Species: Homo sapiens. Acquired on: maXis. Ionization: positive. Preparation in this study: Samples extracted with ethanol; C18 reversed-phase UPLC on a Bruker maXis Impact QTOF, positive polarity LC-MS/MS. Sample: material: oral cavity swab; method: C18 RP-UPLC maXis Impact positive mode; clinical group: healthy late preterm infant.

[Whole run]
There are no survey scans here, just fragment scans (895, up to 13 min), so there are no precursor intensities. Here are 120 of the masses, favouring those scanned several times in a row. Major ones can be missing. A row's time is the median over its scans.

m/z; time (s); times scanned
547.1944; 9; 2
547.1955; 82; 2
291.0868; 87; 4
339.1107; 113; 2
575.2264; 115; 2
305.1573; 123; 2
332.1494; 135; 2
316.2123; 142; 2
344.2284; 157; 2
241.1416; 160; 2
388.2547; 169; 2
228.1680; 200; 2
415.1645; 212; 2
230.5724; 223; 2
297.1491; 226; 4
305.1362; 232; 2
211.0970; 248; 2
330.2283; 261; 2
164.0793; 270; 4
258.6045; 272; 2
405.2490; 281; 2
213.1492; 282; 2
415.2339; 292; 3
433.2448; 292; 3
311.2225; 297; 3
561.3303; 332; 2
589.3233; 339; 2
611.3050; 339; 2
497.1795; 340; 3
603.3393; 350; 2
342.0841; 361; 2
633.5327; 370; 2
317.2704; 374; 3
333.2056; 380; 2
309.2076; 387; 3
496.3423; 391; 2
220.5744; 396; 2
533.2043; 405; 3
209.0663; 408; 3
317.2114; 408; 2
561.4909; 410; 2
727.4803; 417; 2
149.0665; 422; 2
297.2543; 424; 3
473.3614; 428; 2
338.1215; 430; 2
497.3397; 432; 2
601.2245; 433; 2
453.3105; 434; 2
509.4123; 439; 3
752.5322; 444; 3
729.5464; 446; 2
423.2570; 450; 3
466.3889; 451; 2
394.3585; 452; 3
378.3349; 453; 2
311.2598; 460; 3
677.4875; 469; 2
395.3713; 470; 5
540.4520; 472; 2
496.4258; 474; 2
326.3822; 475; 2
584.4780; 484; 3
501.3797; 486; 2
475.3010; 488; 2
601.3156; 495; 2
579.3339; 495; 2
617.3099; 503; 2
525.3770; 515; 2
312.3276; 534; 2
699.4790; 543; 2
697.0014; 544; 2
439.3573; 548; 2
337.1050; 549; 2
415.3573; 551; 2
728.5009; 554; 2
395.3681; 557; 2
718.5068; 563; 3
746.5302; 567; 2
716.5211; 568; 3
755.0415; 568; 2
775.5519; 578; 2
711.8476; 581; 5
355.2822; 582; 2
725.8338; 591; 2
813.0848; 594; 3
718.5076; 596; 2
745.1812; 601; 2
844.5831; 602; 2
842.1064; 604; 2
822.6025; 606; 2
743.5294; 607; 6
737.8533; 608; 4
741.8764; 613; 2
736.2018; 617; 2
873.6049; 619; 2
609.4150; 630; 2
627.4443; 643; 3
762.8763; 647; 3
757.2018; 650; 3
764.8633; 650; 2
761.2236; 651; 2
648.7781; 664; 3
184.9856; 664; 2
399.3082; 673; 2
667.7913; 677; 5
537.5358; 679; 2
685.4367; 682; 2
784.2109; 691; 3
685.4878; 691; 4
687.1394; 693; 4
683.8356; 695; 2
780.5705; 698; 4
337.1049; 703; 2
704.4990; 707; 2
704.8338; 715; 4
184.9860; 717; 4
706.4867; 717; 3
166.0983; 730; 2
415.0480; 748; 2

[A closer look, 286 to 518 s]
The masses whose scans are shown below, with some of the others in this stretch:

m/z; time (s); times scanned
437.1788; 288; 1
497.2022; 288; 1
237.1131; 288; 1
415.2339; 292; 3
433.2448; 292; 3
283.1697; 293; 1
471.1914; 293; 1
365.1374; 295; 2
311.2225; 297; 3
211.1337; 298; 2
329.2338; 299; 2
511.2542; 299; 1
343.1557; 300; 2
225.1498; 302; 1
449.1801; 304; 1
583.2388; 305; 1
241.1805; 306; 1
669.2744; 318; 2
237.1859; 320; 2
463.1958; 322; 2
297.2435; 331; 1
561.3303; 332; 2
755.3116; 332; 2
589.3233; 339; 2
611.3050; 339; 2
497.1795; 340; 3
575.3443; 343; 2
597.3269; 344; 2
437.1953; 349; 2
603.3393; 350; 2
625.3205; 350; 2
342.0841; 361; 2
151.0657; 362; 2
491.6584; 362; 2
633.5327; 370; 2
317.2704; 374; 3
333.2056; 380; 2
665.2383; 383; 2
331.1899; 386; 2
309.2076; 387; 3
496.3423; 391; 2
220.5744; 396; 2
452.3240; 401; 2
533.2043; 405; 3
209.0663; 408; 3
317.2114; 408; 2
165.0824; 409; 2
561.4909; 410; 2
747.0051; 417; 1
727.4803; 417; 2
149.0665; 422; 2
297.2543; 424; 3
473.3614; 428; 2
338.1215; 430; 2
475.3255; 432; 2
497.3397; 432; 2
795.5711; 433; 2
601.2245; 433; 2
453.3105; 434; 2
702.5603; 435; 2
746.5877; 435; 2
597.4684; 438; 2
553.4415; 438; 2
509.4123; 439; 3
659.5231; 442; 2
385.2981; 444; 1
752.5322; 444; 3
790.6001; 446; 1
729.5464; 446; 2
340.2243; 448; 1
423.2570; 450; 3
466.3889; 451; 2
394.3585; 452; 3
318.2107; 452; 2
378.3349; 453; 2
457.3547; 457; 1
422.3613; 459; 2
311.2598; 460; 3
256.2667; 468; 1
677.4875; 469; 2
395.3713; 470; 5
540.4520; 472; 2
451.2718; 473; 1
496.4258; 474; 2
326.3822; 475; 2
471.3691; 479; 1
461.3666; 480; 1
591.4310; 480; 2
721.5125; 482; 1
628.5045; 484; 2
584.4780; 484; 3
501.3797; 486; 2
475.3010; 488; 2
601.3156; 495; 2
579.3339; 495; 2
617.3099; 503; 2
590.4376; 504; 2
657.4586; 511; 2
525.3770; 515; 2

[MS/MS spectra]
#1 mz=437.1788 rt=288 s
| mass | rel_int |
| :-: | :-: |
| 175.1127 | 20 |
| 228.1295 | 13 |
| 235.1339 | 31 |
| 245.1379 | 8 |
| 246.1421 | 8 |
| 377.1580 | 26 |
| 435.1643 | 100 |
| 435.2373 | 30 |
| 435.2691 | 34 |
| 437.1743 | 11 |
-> C20H30NaO9+; most likely C20H30O9 as [M+Na]+. No structure assigned.

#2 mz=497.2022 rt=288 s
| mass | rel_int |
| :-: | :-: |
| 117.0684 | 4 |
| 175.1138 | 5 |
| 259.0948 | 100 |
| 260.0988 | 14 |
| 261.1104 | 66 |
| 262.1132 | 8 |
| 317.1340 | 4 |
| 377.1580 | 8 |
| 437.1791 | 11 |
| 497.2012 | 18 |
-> C22H34NaO11+; most likely C22H34O11 as [M+Na]+. No structure assigned. A better scan would help confirm this. Confidence 0.86.
Annotated peaks:
  497.2012: C22H34NaO11+ (precursor)
  437.1791: C20H30NaO9+ loss of C2H4O2
  377.1580: C18H26NaO7+ loss of C4H8O4
  261.1104: C13H18NaO4+
  259.0948: C13H16NaO4+

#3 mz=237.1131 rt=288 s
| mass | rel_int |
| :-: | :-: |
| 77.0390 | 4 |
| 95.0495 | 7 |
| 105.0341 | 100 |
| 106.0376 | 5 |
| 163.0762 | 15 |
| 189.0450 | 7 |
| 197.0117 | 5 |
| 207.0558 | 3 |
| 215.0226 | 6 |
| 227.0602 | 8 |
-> C13H17O4+; most likely C13H16O4 as [M+H]+. No structure assigned. Confidence 0.87. Likely class: Benzene and substituted derivatives.
Annotated peaks:
  163.0762: C10H11O2+ loss of C3H6O2
  105.0341: C7H5O+ loss of C6H12O3
  95.0495: C6H7O+ loss of C7H10O3
  77.0390: C6H5+ loss of C7H12O4

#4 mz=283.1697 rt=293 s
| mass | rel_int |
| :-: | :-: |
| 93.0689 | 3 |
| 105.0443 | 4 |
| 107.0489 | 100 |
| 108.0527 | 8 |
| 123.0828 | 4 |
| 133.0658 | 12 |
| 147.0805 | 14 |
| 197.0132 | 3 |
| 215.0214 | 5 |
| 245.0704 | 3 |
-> Best ion formula, uncertain: C19H23O2+. A better scan would help confirm this. Confidence 0.78.
Annotated peaks:
  147.0805: C10H11O+ loss of C9H12O
  133.0658: C9H9O+ loss of C10H14O
  107.0489: C7H7O+ loss of C12H16O

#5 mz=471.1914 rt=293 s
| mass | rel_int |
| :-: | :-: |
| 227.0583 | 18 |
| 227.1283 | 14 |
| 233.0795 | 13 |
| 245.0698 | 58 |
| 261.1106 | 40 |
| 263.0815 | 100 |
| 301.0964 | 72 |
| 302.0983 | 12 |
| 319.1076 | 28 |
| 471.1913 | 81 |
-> Ranked ion formulas (unconfirmed): C20H31N4O7S+, score 0.12. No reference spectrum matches.

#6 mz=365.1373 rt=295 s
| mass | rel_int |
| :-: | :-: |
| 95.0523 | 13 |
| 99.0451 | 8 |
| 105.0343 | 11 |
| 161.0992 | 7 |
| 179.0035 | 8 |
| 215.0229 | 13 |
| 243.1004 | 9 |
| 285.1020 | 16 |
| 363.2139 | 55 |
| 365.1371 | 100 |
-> Best ion formula, uncertain: C20H22NaO5+. A better scan would help confirm this.

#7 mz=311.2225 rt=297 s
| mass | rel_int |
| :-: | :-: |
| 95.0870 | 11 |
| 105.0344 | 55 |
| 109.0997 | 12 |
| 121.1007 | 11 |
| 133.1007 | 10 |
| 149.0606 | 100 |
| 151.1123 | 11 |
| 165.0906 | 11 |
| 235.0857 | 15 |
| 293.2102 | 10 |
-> The ion is C18H31O4+. A better scan would help confirm this. Confidence 0.94.
Annotated peaks:
  165.0906: C10H13O2+ loss of C8H18O2
  151.1123: C10H15O+ loss of C8H16O3
  149.0606: C9H9O2+
  133.1007: C10H13+ loss of C8H18O4
  121.1007: C9H13+ loss of C9H18O4
  105.0344: C7H5O+

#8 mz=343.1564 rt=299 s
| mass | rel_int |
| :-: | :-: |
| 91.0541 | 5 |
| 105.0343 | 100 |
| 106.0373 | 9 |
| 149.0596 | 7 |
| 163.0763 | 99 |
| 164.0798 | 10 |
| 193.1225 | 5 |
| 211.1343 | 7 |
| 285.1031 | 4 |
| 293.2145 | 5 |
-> [M+H]+ of C20H22O5; best candidate, uncertain: Di(propylene glycol) dibenzoate, CC(COCC(C)OC(=O)c1ccccc1)OC(=O)c1ccccc1. Confidence 0.58. Likely class: Benzene and substituted derivatives.
Annotated peaks:
  211.1343: C12H19O3+ loss of C8H4O2
  193.1225: C12H17O2+ loss of C8H6O3
  163.0763: C10H11O2+ loss of C10H12O3
  149.0596: C9H9O2+ loss of C11H14O3
  105.0343: C7H5O+
  91.0541: C7H7+
Ranked candidates for C20H22O5 [M+H]+:
  58% Di(propylene glycol) dibenzoate, CC(COCC(C)OC(=O)c1ccccc1)OC(=O)c1ccccc1
  11% 2-(2-benzoyloxypropoxy)propyl benzoate, CC(COC(=O)c1ccccc1)OCC(C)OC(=O)c1ccccc1
  10% 3-(3-benzoyloxypropoxy)propyl benzoate, O=C(OCCCOCCCOC(=O)c1ccccc1)c1ccccc1
  9% 2-(1-benzoyloxypropan-2-yloxy)propyl benzoate, CC(COC(=O)c1ccccc1)OC(C)COC(=O)c1ccccc1
  12% none of these

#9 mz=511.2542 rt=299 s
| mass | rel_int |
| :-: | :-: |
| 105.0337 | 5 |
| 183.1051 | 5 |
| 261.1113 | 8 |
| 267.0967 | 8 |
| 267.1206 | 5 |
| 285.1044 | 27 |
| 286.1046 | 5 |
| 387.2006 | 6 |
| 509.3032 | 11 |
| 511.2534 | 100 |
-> No confident formula. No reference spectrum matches.

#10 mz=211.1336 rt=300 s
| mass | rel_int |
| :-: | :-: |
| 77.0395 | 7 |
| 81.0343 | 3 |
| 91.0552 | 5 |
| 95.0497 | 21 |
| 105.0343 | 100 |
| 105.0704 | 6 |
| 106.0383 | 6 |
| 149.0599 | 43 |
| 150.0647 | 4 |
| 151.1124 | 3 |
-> C12H19O3+; most likely C12H18O3 as [M+H]+. No structure assigned. Confidence 0.85.
Annotated peaks:
  149.0599: C9H9O2+
  105.0704: C8H9+ loss of C4H10O3
  105.0343: C7H5O+
  95.0497: C6H7O+ loss of C6H12O2
  91.0552: C7H7+ loss of C5H12O3
  77.0395: C6H5+ loss of C6H14O3

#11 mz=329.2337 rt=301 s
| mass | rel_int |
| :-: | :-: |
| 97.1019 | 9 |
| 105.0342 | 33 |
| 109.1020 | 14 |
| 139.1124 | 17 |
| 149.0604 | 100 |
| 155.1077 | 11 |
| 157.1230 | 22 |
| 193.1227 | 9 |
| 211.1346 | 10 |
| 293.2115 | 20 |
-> Tentatively the lipid FA 18:2;O3 (C18H32O5, [M+H]+). Confidence 0.58.
Annotated peaks:
  293.2115: C18H29O3+ loss of 2 H2O
  211.1346: C12H19O3+ loss of C6H14O2
  157.1230: C9H17O2+ loss of C9H16O3
  155.1077: C9H15O2+ loss of C9H18O3
  149.0604: C9H9O2+
  139.1124: C9H15O+ loss of C9H18O4
  109.1020: C8H13+
  105.0342: C7H5O+
  97.1019: C7H13+

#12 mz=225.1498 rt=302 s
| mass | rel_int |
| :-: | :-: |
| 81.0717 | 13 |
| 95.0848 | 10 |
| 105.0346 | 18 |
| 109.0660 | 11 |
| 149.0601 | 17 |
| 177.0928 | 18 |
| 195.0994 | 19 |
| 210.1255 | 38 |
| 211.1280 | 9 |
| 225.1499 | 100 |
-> The ion is C13H21O3+. A better scan would help confirm this.

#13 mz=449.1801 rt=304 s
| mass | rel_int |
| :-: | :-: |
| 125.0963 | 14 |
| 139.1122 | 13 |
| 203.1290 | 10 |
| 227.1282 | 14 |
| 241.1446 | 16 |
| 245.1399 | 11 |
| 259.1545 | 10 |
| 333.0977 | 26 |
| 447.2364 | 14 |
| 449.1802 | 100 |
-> Best ion formula, uncertain: C21H30NaO9+. A better scan would help confirm this. Confidence 0.87.
Annotated peaks:
  449.1802: C21H30NaO9+ (precursor)
  259.1545: C13H23O5+ loss of C8H7NaO4
  245.1399: C12H21O5+
  241.1446: C13H21O4+
  227.1282: C12H19O4+
  203.1290: C10H19O4+
  139.1122: C9H15O+
  125.0963: C8H13O+

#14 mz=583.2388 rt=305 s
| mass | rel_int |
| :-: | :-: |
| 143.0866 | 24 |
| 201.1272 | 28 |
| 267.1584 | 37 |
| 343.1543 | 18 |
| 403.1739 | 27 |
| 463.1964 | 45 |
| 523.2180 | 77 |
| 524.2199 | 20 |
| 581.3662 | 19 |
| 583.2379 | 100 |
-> Best ion formula, uncertain: C28H39O13+. Confidence 0.82.
Annotated peaks:
  583.2379: C28H39O13+ (precursor)
  523.2180: C26H35O11+ loss of C2H4O2
  463.1964: C24H31O9+ loss of C4H8O4
  343.1543: C20H23O5+
  267.1584: C15H23O4+
  201.1272: C14H17O+
  143.0866: C11H11+

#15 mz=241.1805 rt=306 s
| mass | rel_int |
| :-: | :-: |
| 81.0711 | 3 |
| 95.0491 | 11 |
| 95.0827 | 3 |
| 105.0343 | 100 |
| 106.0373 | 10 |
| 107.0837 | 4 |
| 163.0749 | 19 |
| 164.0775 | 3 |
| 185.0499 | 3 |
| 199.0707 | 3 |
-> Best ion formula, uncertain: C14H25O3+. The call may need more than this one scan. Confidence 0.54.
Annotated peaks:
  105.0343: C7H5O+
  95.0491: C6H7O+ loss of C8H18O2

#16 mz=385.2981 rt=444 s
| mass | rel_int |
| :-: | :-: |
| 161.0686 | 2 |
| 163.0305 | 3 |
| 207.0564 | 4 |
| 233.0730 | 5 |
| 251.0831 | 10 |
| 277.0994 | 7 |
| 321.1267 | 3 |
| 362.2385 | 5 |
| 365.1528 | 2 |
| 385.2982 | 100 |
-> No confident formula. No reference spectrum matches.

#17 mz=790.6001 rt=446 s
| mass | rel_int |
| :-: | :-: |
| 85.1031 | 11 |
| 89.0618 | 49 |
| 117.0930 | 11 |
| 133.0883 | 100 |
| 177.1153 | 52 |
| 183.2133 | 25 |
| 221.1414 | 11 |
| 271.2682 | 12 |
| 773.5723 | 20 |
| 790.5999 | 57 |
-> Neutral losses: NH3 to 773.5723. No confident formula. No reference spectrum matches.

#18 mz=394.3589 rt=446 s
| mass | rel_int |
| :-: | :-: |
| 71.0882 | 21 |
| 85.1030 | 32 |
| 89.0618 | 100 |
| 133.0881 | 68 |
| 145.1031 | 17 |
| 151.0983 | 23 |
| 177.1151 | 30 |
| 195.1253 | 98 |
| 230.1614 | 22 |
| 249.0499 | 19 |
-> No confident formula. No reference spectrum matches.

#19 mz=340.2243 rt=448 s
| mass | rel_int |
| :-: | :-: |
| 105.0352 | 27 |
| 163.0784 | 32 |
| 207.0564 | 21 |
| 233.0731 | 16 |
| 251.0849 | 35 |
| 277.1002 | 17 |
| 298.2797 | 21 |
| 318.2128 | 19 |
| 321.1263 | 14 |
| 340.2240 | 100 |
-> No confident formula. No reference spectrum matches.

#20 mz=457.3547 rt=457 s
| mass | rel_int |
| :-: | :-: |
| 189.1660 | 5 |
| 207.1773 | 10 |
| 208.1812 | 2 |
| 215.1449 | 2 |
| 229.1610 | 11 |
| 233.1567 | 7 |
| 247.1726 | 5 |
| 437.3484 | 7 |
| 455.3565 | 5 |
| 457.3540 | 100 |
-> Neutral losses: HF to 437.3484. No confident formula. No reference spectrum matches.

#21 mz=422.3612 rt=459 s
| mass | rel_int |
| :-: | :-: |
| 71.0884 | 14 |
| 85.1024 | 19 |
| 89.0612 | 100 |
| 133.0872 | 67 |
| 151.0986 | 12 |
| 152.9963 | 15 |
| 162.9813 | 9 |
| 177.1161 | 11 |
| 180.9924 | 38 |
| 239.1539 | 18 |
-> Fragments with one fitting formula: 133.0872 C6H13O3+, 85.1024 C6H13+. Often a marker: 133.0872 (polyethylene glycol unit); isomers are possible. No confident formula. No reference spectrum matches.

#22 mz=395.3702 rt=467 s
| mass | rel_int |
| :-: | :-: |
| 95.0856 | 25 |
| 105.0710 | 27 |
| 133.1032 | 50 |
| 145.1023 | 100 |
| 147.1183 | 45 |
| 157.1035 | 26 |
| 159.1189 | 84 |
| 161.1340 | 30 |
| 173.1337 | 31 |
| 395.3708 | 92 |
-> Best ion formula, uncertain: C29H47+. A better scan would help confirm this.

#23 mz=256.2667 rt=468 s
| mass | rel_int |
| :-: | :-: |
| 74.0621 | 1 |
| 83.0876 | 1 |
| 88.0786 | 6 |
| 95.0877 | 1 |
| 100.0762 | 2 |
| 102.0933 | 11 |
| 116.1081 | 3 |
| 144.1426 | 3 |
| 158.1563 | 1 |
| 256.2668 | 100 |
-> No confident formula. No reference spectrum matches.

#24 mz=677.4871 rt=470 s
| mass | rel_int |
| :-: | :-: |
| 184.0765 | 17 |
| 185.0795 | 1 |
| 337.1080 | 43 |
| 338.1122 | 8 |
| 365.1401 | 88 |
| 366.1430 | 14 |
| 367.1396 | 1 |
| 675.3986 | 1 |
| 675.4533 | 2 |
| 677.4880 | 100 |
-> Best ion formula, uncertain: C34H70NaO11+. Another ion of the same compound would help confirm this.

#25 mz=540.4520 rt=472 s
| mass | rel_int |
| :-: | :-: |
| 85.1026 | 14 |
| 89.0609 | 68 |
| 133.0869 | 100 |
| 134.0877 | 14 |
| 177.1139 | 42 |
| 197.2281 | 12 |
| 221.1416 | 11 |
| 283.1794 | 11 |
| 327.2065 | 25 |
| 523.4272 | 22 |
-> [M+NH4]+ of C28H58O8; a weak lead is CCCCCCCCCCCCCCOCCOCCOCCOCCOCCOCCOCCO or something close to it. A better scan would help confirm this. Confidence 0.59.
Annotated peaks:
  221.1416: C13H19NO2+•
  197.2281: C14H29+

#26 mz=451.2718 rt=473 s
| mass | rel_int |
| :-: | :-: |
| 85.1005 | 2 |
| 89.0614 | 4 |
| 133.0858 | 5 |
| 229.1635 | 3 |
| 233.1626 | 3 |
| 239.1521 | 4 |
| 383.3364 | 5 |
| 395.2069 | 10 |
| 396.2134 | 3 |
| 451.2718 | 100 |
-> Fragments with one fitting formula: 85.1005 C6H13+. No confident formula. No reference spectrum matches.

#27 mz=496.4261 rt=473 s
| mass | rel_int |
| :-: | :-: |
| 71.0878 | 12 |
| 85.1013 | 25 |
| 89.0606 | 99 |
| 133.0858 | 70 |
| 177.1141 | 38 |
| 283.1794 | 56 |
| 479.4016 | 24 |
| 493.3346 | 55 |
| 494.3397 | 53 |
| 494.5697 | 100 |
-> Neutral losses: NH3 to 479.4016. Fragments with one fitting formula: 89.0606 C4H9O2+, 85.1013 C6H13+. Often a marker: 89.0606 (polyethylene glycol unit); isomers are possible. No confident formula. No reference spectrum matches.

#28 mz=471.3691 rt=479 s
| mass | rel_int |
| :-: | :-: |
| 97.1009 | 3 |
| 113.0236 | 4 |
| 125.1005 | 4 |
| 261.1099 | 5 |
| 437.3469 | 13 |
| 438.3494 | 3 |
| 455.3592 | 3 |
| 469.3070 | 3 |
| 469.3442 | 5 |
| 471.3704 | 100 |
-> Fragments with one fitting formula: 113.0236 C5H5O3+, 97.1009 C7H13+. No confident formula. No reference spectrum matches.

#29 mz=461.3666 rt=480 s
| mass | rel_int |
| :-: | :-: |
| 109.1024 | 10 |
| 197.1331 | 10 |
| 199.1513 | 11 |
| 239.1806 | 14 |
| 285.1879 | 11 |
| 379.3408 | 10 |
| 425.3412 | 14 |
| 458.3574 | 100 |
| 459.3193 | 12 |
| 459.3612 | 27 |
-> Best ion formula, uncertain: C29H49O4+. A better scan would help confirm this.

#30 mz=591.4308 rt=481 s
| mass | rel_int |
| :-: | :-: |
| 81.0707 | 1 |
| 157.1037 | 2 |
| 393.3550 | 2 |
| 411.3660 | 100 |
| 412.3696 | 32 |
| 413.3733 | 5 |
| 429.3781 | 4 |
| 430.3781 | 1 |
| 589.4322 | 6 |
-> C35H59O7+; most likely C35H58O7 as [M+H]+. No structure assigned.

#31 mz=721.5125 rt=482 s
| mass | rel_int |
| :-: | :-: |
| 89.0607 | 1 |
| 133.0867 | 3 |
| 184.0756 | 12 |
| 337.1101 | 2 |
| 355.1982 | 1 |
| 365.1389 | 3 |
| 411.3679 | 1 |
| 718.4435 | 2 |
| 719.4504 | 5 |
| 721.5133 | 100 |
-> Fragments with one fitting formula: 133.0867 C6H13O3+, 89.0607 C4H9O2+. Often a marker: 133.0867 (polyethylene glycol unit); isomers are possible. No confident formula. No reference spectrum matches.

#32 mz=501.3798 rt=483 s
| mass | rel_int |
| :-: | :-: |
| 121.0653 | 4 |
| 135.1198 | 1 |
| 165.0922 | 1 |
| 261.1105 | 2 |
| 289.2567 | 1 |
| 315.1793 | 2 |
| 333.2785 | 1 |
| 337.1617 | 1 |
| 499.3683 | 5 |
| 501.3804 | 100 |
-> Fragments with one fitting formula: 165.0922 C10H13O2+, 121.0653 C8H9O+. No confident formula. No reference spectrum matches.

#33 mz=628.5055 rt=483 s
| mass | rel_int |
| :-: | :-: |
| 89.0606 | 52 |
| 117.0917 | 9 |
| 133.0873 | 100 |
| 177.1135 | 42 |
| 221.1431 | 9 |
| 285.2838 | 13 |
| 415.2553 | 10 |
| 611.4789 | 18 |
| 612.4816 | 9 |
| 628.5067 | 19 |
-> Neutral losses: NH3 to 611.4789. Fragments with one fitting formula: 133.0873 C6H13O3+, 117.0917 C6H13O2+, 89.0606 C4H9O2+. Often a marker: 133.0873 (polyethylene glycol unit), 89.0606 (polyethylene glycol unit); isomers are possible. No confident formula. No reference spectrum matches.

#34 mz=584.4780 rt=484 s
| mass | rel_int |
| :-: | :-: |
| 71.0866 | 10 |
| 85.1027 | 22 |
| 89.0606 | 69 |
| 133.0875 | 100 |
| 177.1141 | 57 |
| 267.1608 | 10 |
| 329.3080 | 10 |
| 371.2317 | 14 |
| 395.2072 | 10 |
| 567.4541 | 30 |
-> Best ion formula, uncertain: C30H66NO9+. A better scan would help confirm this.

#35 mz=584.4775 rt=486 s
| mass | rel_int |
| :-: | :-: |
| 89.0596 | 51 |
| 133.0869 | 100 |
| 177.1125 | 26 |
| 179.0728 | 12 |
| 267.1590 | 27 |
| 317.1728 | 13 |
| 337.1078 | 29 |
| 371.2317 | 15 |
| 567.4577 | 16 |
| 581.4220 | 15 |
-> [M+NH4]+ of C30H62O9; a weak lead is CCCCCCCCCCCCCCOCCOCCOCCOCCOCCOCCOCCOCCO or something close to it. A better scan would help confirm this. Confidence 0.53.
Annotated peaks:
  267.1590: C15H23O4+
  177.1125: C8H17O4+
  133.0869: C6H13O3+
  89.0596: C4H9O2+

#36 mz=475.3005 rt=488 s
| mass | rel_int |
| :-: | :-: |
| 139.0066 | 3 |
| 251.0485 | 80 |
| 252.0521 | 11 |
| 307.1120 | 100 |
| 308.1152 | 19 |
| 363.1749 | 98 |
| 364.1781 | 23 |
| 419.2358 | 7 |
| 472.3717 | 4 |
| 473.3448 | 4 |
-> C28H44O4P+; most likely C28H43O4P as [M+H]+. No structure assigned. Confidence 0.90. Likely class: Organic phosphoric acids and derivatives.
Annotated peaks:
  419.2358: C24H36O4P+ loss of C4H8
  363.1749: C20H28O4P+ loss of C8H16
  307.1120: C16H20O4P+ loss of C12H24

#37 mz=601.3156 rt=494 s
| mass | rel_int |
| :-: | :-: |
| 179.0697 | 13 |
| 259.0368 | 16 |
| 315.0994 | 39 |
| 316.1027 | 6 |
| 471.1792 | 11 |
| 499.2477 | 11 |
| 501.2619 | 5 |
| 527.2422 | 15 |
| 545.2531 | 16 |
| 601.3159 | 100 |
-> C28H51NaO10P+; most likely C28H51O10P as [M+Na]+. No structure assigned. Confidence 0.85.
Annotated peaks:
  601.3159: C28H51NaO10P+ (precursor)
  545.2531: C24H43NaO10P+ loss of C4H8
  527.2422: C24H41NaO9P+ loss of C4H10O
  471.1792: C20H33NaO9P+ loss of C8H18O

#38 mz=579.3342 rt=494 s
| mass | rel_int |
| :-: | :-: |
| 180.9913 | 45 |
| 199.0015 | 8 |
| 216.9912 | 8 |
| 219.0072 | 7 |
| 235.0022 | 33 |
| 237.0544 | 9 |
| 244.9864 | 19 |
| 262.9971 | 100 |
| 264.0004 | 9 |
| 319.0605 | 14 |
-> Elutes with scan 37, and the two masses fit one molecule, C28H51O10P, as [M+Na]+ there and [M+H]+ here. So this ion is probably C28H52O10P+.
Annotated peaks:
  244.9864: C8H6O7P+
  216.9912: C7H6O6P+
  199.0015: C4H8O7P+
  180.9913: C4H6O6P+
Ranked candidates for C28H51O10P [M+H]+:
  11% CCCCOC(=O)CC(C(=O)OCCCC)P(=O)(OCCCC)C(CC(=O)OCCCC)C(=O)OCCCC (in silico)
  89% none of these

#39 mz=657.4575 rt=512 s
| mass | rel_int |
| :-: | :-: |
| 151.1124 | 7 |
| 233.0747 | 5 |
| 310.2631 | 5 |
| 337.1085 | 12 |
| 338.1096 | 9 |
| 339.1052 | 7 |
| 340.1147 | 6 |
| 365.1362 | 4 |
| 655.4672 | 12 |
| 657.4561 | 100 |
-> The ion is C34H66NaO10+. Another ion of the same compound would help confirm this.

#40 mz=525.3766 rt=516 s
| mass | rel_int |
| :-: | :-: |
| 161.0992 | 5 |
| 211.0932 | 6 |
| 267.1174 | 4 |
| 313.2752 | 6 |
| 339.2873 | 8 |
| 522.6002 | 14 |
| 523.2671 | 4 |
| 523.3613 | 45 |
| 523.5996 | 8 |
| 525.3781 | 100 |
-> Best ion formula, uncertain: C28H54NaO7+. A better scan would help confirm this.

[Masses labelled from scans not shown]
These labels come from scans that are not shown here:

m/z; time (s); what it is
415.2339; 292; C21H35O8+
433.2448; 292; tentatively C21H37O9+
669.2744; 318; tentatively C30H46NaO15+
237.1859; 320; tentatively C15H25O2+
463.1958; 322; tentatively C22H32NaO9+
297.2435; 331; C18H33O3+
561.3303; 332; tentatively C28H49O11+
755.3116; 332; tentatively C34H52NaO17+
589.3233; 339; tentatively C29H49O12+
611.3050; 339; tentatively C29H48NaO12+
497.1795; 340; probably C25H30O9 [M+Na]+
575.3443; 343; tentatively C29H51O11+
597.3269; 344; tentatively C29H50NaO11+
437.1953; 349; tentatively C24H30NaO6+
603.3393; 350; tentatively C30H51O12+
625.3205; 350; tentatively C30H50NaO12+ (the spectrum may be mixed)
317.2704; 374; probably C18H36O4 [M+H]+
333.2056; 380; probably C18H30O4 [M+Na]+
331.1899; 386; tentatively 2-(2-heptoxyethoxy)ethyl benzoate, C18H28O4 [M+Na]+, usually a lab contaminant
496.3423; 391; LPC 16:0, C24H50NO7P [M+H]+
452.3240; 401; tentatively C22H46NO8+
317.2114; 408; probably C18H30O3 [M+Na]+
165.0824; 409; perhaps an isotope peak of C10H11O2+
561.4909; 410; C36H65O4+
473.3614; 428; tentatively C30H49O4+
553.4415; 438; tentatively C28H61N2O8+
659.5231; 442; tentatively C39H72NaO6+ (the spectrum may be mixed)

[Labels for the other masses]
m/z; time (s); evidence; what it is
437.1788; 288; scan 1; probably C20H30O9 [M+Na]+
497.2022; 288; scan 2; probably C22H34O11 [M+Na]+
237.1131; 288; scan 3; probably C13H16O4 [M+H]+
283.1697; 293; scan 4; tentatively C19H23O2+
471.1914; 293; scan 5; not assigned
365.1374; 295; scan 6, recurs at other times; tentatively C20H22NaO5+ (perhaps background, or a peak's tail)
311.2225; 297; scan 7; probably C18H31O4+
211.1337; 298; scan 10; probably C12H18O3 [M+H]+
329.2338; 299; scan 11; tentatively FA 18:2;O3, C18H32O5 [M+H]+
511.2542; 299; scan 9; not assigned
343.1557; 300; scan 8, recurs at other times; tentatively Di(propylene glycol) dibenzoate, C20H22O5 [M+H]+, usually a lab contaminant (perhaps background, or a peak's tail)
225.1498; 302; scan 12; probably C13H21O3+
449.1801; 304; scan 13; tentatively C21H30NaO9+
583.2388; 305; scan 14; tentatively C28H39O13+
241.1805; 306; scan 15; tentatively C14H25O3+
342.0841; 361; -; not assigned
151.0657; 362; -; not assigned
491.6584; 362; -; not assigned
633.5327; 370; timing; probably [2M+H]+ of the molecule that gives 317.2704 (C18H36O4)
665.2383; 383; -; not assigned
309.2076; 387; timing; probably [M+H]+ of the molecule that gives 331.1899 (tentatively 2-(2-heptoxyethoxy)ethyl benzoate), usually a lab contaminant
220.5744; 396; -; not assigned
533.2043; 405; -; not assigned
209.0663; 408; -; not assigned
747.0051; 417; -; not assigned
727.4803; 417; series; probably an ethoxylated polymer, in a series with steps of C2H4O
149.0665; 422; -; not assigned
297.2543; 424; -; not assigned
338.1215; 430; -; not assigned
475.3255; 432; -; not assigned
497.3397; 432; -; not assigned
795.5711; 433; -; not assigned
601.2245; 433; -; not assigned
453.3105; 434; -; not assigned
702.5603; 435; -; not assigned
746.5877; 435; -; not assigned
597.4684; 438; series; probably an ethoxylated polymer, in a series with steps of C2H4O
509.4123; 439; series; probably an ethoxylated polymer, in a series with steps of C2H4O
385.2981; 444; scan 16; not assigned
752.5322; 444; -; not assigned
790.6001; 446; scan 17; not assigned
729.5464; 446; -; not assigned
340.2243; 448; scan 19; not assigned
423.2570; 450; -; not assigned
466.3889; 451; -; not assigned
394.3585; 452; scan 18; not assigned
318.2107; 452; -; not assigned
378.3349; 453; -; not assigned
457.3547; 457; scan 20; not assigned
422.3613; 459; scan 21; not assigned
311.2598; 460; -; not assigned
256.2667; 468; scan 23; not assigned
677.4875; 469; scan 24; tentatively C34H70NaO11+
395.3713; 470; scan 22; tentatively C29H47+
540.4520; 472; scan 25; tentatively CCCCCCCCCCCCCCOCCOCCOCCOCCOCCOCCOCCO or an isomer, C28H58O8 [M+NH4]+, usually a lab contaminant
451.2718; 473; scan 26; not assigned
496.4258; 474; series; probably an ethoxylated polymer, in a series with steps of C2H4O
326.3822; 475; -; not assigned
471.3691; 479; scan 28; not assigned
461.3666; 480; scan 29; tentatively C29H49O4+
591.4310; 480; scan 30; probably C35H58O7 [M+H]+
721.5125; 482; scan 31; not assigned
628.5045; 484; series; probably an ethoxylated polymer, in a series with steps of C2H4O
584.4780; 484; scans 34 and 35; tentatively CCCCCCCCCCCCCCOCCOCCOCCOCCOCCOCCOCCOCCO or an isomer, C30H62O9 [M+NH4]+, usually a lab contaminant
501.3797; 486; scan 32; not assigned
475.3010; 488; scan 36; probably C28H43O4P [M+H]+
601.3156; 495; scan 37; probably C28H51O10P [M+Na]+
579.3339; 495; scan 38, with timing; probably [M+H]+ of the molecule that gives 601.3156 (C28H51O10P)
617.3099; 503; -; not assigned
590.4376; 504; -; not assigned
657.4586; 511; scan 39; probably C34H66NaO10+
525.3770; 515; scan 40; tentatively C28H54NaO7+

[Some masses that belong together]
- At 374 s, 2 masses probably come from one molecule, C18H36O4: 317.2704 [M+H]+ and 633.5327 [2M+H]+.
- At 386 s, 2 masses probably come from one molecule, tentatively 2-(2-heptoxyethoxy)ethyl benzoate (C18H28O4), usually a lab contaminant: 331.1899 [M+Na]+ and 309.2076 [M+H]+.
- At 495 s, 2 masses probably come from one molecule, C28H51O10P: 601.3156 [M+Na]+ and 579.3339 [M+H]+.